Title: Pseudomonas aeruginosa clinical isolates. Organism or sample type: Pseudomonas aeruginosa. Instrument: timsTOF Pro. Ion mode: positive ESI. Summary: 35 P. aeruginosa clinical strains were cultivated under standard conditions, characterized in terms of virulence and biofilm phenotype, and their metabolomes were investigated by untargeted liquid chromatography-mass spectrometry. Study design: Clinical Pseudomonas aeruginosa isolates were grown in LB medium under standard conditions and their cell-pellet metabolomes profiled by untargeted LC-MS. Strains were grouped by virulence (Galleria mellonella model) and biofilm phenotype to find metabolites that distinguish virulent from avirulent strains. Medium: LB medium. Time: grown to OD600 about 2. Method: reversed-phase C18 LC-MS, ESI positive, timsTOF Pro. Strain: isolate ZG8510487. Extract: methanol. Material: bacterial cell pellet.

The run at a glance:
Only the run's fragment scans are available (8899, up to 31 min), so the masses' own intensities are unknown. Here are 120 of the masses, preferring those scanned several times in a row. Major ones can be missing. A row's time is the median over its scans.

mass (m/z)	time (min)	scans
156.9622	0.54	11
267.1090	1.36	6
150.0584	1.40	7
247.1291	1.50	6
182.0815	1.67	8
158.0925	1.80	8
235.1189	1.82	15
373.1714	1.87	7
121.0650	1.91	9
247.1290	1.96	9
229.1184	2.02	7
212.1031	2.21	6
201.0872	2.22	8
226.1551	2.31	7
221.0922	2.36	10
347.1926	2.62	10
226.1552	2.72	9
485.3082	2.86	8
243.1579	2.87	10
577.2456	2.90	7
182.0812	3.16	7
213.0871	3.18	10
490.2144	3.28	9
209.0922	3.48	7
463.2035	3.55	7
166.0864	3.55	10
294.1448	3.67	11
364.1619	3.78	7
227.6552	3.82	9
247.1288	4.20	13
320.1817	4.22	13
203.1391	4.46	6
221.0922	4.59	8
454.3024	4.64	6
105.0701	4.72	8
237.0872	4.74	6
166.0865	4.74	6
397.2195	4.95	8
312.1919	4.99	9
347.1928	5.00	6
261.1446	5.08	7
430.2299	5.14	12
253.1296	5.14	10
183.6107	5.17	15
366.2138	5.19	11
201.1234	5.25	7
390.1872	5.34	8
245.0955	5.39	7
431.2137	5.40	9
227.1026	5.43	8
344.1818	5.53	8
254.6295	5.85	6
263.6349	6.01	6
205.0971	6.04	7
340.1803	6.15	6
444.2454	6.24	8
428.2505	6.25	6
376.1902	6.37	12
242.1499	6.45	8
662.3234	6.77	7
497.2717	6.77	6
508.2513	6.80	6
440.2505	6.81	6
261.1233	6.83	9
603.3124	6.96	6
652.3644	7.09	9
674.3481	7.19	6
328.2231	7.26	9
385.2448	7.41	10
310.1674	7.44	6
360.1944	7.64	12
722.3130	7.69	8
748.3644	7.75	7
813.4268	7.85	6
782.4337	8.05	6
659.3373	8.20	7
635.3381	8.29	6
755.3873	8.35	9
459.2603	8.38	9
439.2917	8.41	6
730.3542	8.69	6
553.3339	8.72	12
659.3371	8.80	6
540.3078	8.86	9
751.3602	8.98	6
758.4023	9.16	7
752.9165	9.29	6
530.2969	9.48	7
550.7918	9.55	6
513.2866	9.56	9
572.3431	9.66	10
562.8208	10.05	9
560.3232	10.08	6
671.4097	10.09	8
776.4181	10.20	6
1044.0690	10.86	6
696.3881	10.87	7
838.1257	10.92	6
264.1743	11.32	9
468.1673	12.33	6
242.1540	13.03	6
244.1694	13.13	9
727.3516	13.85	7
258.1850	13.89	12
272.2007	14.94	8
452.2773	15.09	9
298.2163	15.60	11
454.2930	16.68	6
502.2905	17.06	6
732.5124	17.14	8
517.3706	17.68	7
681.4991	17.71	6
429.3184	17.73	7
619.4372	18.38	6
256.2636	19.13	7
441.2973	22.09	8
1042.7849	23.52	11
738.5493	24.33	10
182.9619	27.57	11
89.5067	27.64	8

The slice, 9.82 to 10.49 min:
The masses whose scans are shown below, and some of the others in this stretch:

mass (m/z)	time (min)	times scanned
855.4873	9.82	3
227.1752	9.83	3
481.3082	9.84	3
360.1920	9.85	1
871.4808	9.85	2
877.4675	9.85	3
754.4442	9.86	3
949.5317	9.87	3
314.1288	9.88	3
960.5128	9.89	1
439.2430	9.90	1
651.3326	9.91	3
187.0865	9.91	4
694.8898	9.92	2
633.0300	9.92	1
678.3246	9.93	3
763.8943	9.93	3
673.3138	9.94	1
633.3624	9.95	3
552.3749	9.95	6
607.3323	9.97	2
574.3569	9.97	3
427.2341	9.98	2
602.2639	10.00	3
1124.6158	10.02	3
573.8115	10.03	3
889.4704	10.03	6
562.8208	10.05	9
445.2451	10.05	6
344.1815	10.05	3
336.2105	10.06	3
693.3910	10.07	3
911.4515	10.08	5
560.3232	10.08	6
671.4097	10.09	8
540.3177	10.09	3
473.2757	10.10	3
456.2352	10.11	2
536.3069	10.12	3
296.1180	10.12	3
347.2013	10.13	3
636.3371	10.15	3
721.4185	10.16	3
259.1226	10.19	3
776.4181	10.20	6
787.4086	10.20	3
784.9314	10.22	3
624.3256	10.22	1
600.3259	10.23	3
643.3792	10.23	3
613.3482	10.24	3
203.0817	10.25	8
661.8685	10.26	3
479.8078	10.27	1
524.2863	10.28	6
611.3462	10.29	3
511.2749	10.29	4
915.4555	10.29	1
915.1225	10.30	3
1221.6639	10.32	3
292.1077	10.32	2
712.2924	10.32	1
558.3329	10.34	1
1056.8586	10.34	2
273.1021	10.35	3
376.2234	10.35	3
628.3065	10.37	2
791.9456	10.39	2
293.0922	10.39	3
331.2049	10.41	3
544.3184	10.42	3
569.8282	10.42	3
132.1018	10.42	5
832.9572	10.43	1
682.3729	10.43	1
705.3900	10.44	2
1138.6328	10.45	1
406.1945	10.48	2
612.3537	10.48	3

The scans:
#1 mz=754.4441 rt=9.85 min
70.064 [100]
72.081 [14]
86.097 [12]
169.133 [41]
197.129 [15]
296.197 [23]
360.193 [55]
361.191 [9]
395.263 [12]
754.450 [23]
Low-mass fragments fit 169.133 C9H17N2O+, 86.097 C5H12N+, 72.081 C4H10N+, 70.064 C4H8N+. Commonly read as 70.064 (proline immonium), though other structures fit.

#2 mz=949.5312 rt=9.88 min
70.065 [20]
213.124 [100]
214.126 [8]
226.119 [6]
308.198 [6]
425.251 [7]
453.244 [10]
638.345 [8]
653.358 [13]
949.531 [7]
Low-mass fragments fit 70.065 C4H8N+. Commonly read as 70.065 (proline immonium), though other structures fit.

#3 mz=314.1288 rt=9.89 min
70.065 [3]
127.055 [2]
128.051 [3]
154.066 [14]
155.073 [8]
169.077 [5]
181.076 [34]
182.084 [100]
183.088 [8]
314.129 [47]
[M+H]+ of C20H15N3O; best candidate, uncertain: 3-(9H-pyrido[3,4-b]indol-1-ylmethyl)-1,3-dihydroindol-2-one, O=C1Nc2ccccc2C1Cc1nccc2c1[nH]c1ccccc12. Estimated probability 0.65.
Possible structures for C20H15N3O [M+H]+ (probability): 3-(9H-pyrido[3,4-b]indol-1-ylmethyl)-1,3-dihydroindol-2-one, O=C1Nc2ccccc2C1Cc1nccc2c1[nH]c1ccccc12: 0.65; none of these: 0.35
Peak formulas, by exact mass: 154.066 C11H8N+ (loss of C9H8N2O); 169.077 C11H9N2+ (loss of C9H7NO); 181.076 C12H9N2+ (loss of C8H7NO); 182.084 C12H10N2+•; 314.129 C20H16N3O+ precursor

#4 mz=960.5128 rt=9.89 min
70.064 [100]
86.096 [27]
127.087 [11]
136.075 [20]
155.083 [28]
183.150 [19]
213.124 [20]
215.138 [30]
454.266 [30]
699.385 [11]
Low-mass fragments fit 127.087 C6H11N2O+, 86.096 C5H12N+. Commonly read as 86.096 (leucine or isoleucine immonium), though other structures fit.

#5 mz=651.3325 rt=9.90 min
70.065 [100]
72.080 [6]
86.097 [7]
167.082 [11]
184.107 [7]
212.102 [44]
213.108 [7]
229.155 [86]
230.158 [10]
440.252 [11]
Low-mass fragments fit 86.097 C5H12N+, 70.065 C4H8N+. Commonly read as 70.065 (proline immonium), though other structures fit.

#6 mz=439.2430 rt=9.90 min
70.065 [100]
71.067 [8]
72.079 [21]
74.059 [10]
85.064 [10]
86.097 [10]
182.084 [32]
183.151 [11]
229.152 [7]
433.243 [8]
Low-mass fragments fit 86.097 C5H12N+, 70.065 C4H8N+. Commonly read as 70.065 (proline immonium), though other structures fit.

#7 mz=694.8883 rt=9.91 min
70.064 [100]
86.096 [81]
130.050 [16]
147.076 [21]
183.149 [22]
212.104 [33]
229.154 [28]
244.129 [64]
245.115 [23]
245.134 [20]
Low-mass fragments fit 130.050 C5H8NO3+, 86.096 C5H12N+. Commonly read as 86.096 (leucine or isoleucine immonium), though other structures fit.

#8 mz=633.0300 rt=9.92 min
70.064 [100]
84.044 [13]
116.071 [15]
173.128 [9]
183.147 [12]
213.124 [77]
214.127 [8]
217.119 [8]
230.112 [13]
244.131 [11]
Best ion formula, uncertain: C21H23BrN8NaO5S2+. Estimated probability 0.56.
Peak formulas, by exact mass: 70.064 C4H8N+; 84.044 C4H6NO+; 116.071 C5H10NO2+; 217.119 C9H17N2O4+; 230.112 C7H17N3NaO4+

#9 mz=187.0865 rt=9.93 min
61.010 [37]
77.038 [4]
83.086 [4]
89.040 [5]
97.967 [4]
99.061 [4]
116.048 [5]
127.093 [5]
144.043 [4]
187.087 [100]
Best ion formula, uncertain: C11H11N2O+.

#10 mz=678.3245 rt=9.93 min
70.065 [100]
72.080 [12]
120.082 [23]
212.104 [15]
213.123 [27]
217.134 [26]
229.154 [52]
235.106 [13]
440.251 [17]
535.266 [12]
Low-mass fragments fit 70.065 C4H8N+. Commonly read as 70.065 (proline immonium), though other structures fit.

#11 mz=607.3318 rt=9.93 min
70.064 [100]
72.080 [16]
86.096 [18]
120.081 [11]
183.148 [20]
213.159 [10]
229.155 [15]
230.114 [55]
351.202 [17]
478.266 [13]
Low-mass fragments fit 120.081 C8H10N+, 70.064 C4H8N+. Commonly read as 70.064 (proline immonium), though other structures fit.

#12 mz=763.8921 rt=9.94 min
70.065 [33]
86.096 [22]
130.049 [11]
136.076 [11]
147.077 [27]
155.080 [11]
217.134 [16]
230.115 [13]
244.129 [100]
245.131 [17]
Low-mass fragments fit 147.077 C5H11N2O3+, 136.076 C8H10NO+, 70.065 C4H8N+. Commonly read as 70.065 (proline immonium), though other structures fit.

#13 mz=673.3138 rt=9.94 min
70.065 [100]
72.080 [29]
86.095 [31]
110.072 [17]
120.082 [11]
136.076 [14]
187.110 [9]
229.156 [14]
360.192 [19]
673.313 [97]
Low-mass fragments fit 136.076 C8H10NO+, 70.065 C4H8N+. Commonly read as 70.065 (proline immonium), though other structures fit.

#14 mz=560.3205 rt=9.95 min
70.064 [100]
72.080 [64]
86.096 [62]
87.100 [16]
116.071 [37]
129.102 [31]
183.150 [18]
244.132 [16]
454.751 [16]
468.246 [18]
Low-mass fragments fit 116.071 C5H10NO2+, 86.096 C5H12N+, 72.080 C4H10N+. Commonly read as 86.096 (leucine or isoleucine immonium), though other structures fit.

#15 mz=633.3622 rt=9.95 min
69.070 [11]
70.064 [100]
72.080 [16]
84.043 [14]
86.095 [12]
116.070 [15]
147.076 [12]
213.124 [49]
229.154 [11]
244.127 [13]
Best ion formula, uncertain: C31H49N6O8+. This spectrum alone may not be enough to confirm it. Estimated probability 0.59.
Peak formulas, by exact mass: 69.070 C5H9+; 70.064 C4H8N+; 72.080 C4H10N+; 116.070 C5H10NO2+; 147.076 C5H11N2O3+; 213.124 C10H17N2O3+; 244.127 C8H16N6O3+•

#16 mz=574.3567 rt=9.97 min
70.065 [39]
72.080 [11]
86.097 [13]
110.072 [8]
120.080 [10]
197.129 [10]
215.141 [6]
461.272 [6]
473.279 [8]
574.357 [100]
C28H49N5NaO6+; most likely C28H49N5O6 as [M+Na]+. No structure assigned. Another ion of the same compound would help confirm this. Estimated probability 0.83.
Peak formulas, by exact mass: 70.065 C4H8N+; 72.080 C4H10N+; 86.097 C5H12N+; 110.072 C5H8N3+; 197.129 C10H17N2O2+; 215.141 C13H20NaO+; 461.272 C22H38N4NaO5+ (loss of C6H11NO); 574.357 C28H49N5NaO6+ precursor

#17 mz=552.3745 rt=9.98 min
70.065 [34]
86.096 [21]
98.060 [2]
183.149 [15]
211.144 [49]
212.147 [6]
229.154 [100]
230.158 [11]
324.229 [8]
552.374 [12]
Elutes with scan 16, and the two masses fit one molecule, C28H49N5O6, as [M+Na]+ there and [M+H]+ here. So this ion is probably C28H50N5O6+.
Possible structures for C28H49N5O6 [M+H]+ (probability): CC(C)CC(N)C(=O)N1CCCC1C(=O)NC(CC(C)C)C(=O)N1CCCC1C(=O)NC(CC(C)C)C(=O)O: 0.33; CCC(C)C(N)C(=O)N1CCCC1C(=O)NC(C(=O)N1CCCC1C(=O)NC(C(=O)O)C(C)CC)C(C)CC (in silico): 0.10; none of these: 0.57
Peak formulas, by exact mass: 70.065 C4H8N+; 86.096 C5H12N+; 183.149 C10H19N2O+; 211.144 C11H19N2O2+; 229.154 C11H21N2O3+; 324.229 C17H30N3O3+; 552.374 C28H50N5O6+ precursor

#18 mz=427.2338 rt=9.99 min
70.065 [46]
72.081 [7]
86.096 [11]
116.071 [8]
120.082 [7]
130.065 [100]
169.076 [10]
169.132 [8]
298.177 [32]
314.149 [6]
Formula candidates: C23H31N4O4+ 0.44. Low-mass fragments fit 130.065 C9H8N+, 116.071 C5H10NO2+, 72.081 C4H10N+, 70.065 C4H8N+. Commonly read as 130.065 (indole methylene), 70.065 (proline immonium), though other structures fit.

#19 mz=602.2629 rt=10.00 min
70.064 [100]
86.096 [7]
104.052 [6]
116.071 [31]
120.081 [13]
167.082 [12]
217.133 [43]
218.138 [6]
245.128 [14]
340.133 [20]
C29H40N5O7S+; most likely C29H39N5O7S as [M+H]+. No structure assigned. Estimated probability 0.96. Class: Polypeptides.
Possible structures for C29H39N5O7S [M+H]+ (probability): CSCCC(NC(=O)C1CCC(=O)N1)C(=O)N1CCCC1C(=O)NC(Cc1ccccc1)C(=O)N1CCCC1C(=O)O (in silico): 0.21; none of these: 0.79
Peak formulas, by exact mass: 70.064 C4H8N+; 86.096 C5H12N+; 104.052 C4H10NS+; 116.071 C5H10NO2+; 120.081 C8H10N+; 167.082 C8H11N2O2+; 217.133 C13H17N2O+; 245.128 C14H17N2O2+; 340.133 C15H22N3O4S+

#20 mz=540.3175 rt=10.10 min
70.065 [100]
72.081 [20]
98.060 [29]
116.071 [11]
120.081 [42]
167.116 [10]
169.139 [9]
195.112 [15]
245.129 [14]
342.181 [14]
Best ion formula, uncertain: C29H42N5O5+. Estimated probability 0.59.
Peak formulas, by exact mass: 70.065 C4H8N+; 72.081 C4H10N+; 98.060 C5H8NO+; 116.071 C5H10NO2+; 120.081 C8H10N+; 195.112 C10H15N2O2+; 245.129 C14H17N2O2+; 342.181 C19H24N3O3+ (loss of C10H18N2O2)

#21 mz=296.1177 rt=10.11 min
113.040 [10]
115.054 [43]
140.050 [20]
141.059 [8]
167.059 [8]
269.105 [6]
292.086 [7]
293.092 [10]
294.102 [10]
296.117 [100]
C20H14N3+; most likely C20H13N3 as [M+H]+. No structure assigned. Estimated probability 0.92. Class: Harmala alkaloids.
Peak formulas, by exact mass: 113.040 C9H5+ (loss of C11H9N3); 115.054 C9H7+ (loss of C11H7N3); 140.050 C10H6N+ (loss of C10H8N2); 296.117 C20H14N3+ precursor

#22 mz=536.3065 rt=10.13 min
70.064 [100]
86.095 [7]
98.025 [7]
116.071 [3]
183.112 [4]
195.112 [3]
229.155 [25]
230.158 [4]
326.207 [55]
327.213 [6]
C26H42N5O7+; most likely C26H41N5O7 as [M+H]+. No structure assigned. Estimated probability 0.96. Class: Polypeptides.
Possible structures for C26H41N5O7 [M+H]+ (probability): CC(C)CC(NC(=O)C1CCCN1C(=O)C1CCCN1C(=O)C(NC(=O)C1CCC(=O)N1)C(C)C)C(=O)O (in silico): 0.08; CCC(C)C(NC(=O)C1CCCN1C(=O)C1CCCN1C(=O)C(NC(=O)C1CCC(=O)N1)C(C)C)C(=O)O (in silico): 0.05; none of these: 0.87
Peak formulas, by exact mass: 70.064 C4H8N+; 98.025 C4H4NO2+; 229.155 C11H21N2O3+; 326.207 C16H28N3O4+

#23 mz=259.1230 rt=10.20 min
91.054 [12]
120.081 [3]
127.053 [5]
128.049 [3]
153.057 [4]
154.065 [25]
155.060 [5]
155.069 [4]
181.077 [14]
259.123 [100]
C18H15N2+; most likely C18H14N2 as [M+H]+. No structure assigned. Estimated probability 0.94.
Possible structures for C18H14N2 [M+H]+ (probability): 1-benzyl-9H-pyrido[3,4-b]indole, c1ccc(Cc2nccc3c2[nH]c2ccccc23)cc1: 0.25; Marinoquinoline C, c1ccc(Cc2nc3ccccc3c3cc[nH]c23)cc1: 0.08; none of these: 0.67
Peak formulas, by exact mass: 91.054 C7H7+ (loss of C11H8N2); 120.081 C8H10N+ (loss of C10H5N); 128.049 C9H6N+ (loss of C9H9N); 153.057 C11H7N+•; 154.065 C11H8N+ (loss of C7H7N); 155.060 C10H7N2+ (loss of C8H8); 181.077 C12H9N2+ (loss of C6H6); 259.123 C18H15N2+ precursor

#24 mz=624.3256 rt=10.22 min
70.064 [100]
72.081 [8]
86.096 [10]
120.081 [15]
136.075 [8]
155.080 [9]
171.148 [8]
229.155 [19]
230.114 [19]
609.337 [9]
Low-mass fragments fit 120.081 C8H10N+, 86.096 C5H12N+, 72.081 C4H10N+. Commonly read as 120.081 (phenylalanine immonium), though other structures fit.

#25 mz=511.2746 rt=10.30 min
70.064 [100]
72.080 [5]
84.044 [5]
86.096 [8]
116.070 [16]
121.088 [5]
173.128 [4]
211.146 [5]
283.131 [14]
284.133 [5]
C24H39N4O8+; most likely C24H38N4O8 as [M+H]+. No structure assigned. A better scan would help confirm this. Estimated probability 0.89.
Peak formulas, by exact mass: 70.064 C4H8N+; 72.080 C4H10N+; 84.044 C4H6NO+; 86.096 C5H12N+; 116.070 C5H10NO2+; 173.128 C8H17N2O2+

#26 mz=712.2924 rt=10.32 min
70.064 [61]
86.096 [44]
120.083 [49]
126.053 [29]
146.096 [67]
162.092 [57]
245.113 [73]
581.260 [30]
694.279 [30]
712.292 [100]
Not annotated.

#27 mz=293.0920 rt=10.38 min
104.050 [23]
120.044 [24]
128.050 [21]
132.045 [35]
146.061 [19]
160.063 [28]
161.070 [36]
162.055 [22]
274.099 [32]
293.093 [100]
C17H13N2O3+; most likely C17H12N2O3 as [M+H]+. No structure assigned. Estimated probability 0.93.
Possible structures for C17H12N2O3 [M+H]+ (probability): O=C1CC2(O)c3ccccc3N3C(=O)c4ccccc4N1C32: 0.08; 3-(1,2-benzoxazol-3-yl)-1-phenylpyrrolidine-2,5-dione, O=C1CC(c2noc3ccccc23)C(=O)N1c1ccccc1: 0.05; none of these: 0.87
Peak formulas, by exact mass: 104.050 C7H6N+ (loss of C10H7NO3); 120.044 C7H6NO+ (loss of C10H7NO2); 128.050 C9H6N+ (loss of C8H7NO3); 132.045 C8H6NO+ (loss of C9H7NO2); 146.061 C9H8NO+ (loss of C8H5NO2); 160.063 C9H8N2O+•; 161.070 C9H9N2O+ (loss of C8H4O2); 162.055 C9H8NO2+ (loss of C8H5NO); 293.093 C17H13N2O3+ precursor

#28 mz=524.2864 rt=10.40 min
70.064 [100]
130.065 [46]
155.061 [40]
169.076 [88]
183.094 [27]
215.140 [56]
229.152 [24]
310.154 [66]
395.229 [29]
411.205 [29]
Low-mass fragments fit 155.061 C10H7N2+, 130.065 C9H8N+. Commonly read as 130.065 (indole methylene), though other structures fit.

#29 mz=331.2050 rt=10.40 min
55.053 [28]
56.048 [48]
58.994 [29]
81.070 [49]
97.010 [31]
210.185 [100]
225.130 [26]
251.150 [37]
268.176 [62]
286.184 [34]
Ion formula C16H31N2O3S+; adduct and structure open. Estimated probability 0.94. Class: Carboxylic acids and derivatives. A better scan would help confirm this.
Peak formulas, by exact mass: 55.053 C4H7+; 58.994 C2H3S+; 81.070 C6H9+; 97.010 C5H5S+; 210.185 C13H24NO+ (loss of C3H7NO2S); 225.130 C13H21OS+ (loss of C3H10N2O2); 286.184 C15H28NO2S+ (loss of CH3NO)

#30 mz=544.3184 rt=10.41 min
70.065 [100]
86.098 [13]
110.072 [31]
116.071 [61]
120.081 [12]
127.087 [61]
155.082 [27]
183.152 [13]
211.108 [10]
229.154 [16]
Low-mass fragments fit 127.087 C6H11N2O+, 120.081 C8H10N+, 116.071 C5H10NO2+, 70.065 C4H8N+. Commonly read as 70.065 (proline immonium), though other structures fit.

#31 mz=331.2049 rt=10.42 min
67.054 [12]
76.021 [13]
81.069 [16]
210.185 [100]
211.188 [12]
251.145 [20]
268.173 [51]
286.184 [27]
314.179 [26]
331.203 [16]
Ion formula C16H31N2O3S+; adduct and structure open. Estimated probability 0.96. Class: Carboxylic acids and derivatives.
Peak formulas, by exact mass: 67.054 C5H7+; 76.021 C2H6NS+; 81.069 C6H9+; 210.185 C13H24NO+ (loss of C3H7NO2S); 268.173 C15H26NOS+ (loss of CH5NO2); 286.184 C15H28NO2S+ (loss of CH3NO); 314.179 C16H28NO3S+ (loss of NH3); 331.203 C16H31N2O3S+ precursor

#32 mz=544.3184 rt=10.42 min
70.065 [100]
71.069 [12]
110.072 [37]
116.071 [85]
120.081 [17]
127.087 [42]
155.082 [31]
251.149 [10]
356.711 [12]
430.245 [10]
Low-mass fragments fit 155.082 C7H11N2O2+, 127.087 C6H11N2O+, 120.081 C8H10N+, 116.071 C5H10NO2+, 70.065 C4H8N+. Commonly read as 120.081 (phenylalanine immonium), 70.065 (proline immonium), though other structures fit.

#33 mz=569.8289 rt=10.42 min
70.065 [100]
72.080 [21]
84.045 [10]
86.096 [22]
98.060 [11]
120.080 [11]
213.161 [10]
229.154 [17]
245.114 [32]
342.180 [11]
Low-mass fragments fit 120.080 C8H10N+, 98.060 C5H8NO+, 84.045 C4H6NO+, 70.065 C4H8N+. Commonly read as 70.065 (proline immonium), though other structures fit.

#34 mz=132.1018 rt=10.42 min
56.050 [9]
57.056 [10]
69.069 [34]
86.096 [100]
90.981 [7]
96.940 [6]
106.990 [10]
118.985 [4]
[M+H]+ of C6H13NO2; a weak lead is Isoleucine, CCC(C)C(N)C(=O)O or something close to it. Estimated probability 0.50. Class: Carboxylic acids and derivatives.
Possible structures for C6H13NO2 [M+H]+ (probability): Isoleucine, CCC(C)C(N)C(=O)O: 0.37; none of these: 0.63
Peak formulas, by exact mass: 56.050 C3H6N+ (loss of C3H8O2); 69.069 C5H9+ (loss of CH5NO2); 86.096 C5H12N+ (loss of CH2O2)

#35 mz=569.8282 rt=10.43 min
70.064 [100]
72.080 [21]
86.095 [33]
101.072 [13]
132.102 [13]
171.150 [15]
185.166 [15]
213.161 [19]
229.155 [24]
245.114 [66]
Low-mass fragments fit 132.102 C6H14NO2+, 101.072 C4H9N2O+, 72.080 C4H10N+.

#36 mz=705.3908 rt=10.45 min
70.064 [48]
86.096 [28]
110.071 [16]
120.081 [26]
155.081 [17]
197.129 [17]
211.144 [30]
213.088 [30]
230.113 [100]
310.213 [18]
Low-mass fragments fit 120.081 C8H10N+, 110.071 C5H8N3+, 86.096 C5H12N+. Commonly read as 120.081 (phenylalanine immonium), 110.071 (histidine immonium), 86.096 (leucine or isoleucine immonium), though other structures fit.

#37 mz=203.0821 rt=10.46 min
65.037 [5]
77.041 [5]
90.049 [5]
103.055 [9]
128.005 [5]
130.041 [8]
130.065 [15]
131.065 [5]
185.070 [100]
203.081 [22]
[M+H]+ of C11H10N2O2; best candidate, uncertain: Vasicinone, O=c1c2ccccc2nc2n1CCC2O. A better scan would help confirm this. Estimated probability 0.54.
Possible structures for C11H10N2O2 [M+H]+ (probability): Vasicinone, O=c1c2ccccc2nc2n1CCC2O: 0.54; none of these: 0.46
Peak formulas, by exact mass: 130.065 C9H8N+ (loss of C2H3NO2); 185.070 C11H9N2O+ (loss of H2O); 203.081 C11H11N2O2+ precursor

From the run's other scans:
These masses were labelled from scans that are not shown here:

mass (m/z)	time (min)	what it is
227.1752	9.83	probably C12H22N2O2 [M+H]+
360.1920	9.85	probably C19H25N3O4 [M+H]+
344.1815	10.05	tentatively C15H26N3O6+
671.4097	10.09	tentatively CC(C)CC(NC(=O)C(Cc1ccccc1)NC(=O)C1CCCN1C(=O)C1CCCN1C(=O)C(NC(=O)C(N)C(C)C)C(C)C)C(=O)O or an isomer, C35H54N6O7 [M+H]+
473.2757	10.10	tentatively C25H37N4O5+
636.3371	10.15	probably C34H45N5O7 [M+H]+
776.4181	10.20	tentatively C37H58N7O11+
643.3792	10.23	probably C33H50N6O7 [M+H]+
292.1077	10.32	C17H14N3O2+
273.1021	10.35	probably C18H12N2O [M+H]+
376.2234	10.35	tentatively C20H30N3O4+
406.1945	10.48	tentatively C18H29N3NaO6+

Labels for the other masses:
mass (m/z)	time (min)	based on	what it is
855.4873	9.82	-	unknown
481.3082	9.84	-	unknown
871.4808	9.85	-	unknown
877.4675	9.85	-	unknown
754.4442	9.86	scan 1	unknown
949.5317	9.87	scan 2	unknown
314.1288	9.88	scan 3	tentatively 3-(9H-pyrido[3,4-b]indol-1-ylmethyl)-1,3-dihydroindol-2-one, C20H15N3O [M+H]+
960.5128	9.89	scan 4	unknown
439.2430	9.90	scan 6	unknown
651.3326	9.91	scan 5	unknown
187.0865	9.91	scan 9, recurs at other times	tentatively C11H11N2O+ (perhaps background, or a peak's tail)
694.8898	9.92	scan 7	unknown
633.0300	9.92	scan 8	tentatively C21H23BrN8NaO5S2+
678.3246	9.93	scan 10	unknown
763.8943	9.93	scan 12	unknown
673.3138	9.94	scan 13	unknown
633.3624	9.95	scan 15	tentatively C31H49N6O8+
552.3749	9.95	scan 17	probably C28H49N5O6 [M+H]+
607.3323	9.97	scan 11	unknown
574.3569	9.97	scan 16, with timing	probably [M+Na]+ of the molecule that gives 552.3749 (C28H49N5O6)
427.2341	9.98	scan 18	unknown
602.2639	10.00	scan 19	probably C29H39N5O7S [M+H]+
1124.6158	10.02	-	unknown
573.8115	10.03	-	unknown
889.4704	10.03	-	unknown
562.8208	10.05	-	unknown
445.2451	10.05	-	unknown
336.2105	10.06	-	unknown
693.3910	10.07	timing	probably [M+Na]+ of the molecule that gives 671.4097 (C35H54N6O7)
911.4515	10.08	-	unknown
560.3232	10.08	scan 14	unknown
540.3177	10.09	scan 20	tentatively C29H42N5O5+
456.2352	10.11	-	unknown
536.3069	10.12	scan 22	probably C26H41N5O7 [M+H]+
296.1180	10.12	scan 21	probably C20H13N3 [M+H]+
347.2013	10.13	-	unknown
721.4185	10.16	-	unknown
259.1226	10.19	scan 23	probably C18H14N2 [M+H]+
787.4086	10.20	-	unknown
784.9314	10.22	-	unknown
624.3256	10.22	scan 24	unknown
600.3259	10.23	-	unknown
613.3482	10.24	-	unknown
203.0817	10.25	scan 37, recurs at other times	tentatively Vasicinone, C11H10N2O2 [M+H]+ (perhaps background, or a peak's tail)
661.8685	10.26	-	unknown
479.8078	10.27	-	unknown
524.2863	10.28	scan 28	unknown
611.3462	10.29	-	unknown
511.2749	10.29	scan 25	probably C24H38N4O8 [M+H]+
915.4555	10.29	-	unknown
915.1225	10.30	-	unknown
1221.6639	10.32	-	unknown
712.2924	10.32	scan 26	unknown
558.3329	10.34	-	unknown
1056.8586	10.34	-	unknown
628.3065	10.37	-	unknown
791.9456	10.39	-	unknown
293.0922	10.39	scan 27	probably C17H12N2O3 [M+H]+
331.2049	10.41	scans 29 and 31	probably C16H31N2O3S+
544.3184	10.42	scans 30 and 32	unknown
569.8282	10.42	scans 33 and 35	unknown
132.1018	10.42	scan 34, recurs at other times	tentatively Isoleucine or an isomer, C6H13NO2 [M+H]+ (perhaps background, or a peak's tail)
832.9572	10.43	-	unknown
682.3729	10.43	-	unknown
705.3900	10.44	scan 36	unknown
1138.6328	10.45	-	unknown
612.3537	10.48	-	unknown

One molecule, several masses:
- At 9.95 min, 2 masses probably come from one molecule, C28H49N5O6: 552.3749 [M+H]+ and 574.3569 [M+Na]+.
- At 10.09 min, 2 masses probably come from one molecule, tentatively CC(C)CC(NC(=O)C(Cc1ccccc1)NC(=O)C1CCCN1C(=O)C1CCCN1C(=O)C(NC(=O)C(N)C(C)C)C(C)C)C(=O)O or an isomer (C35H54N6O7): 671.4097 [M+H]+ and 693.3910 [M+Na]+.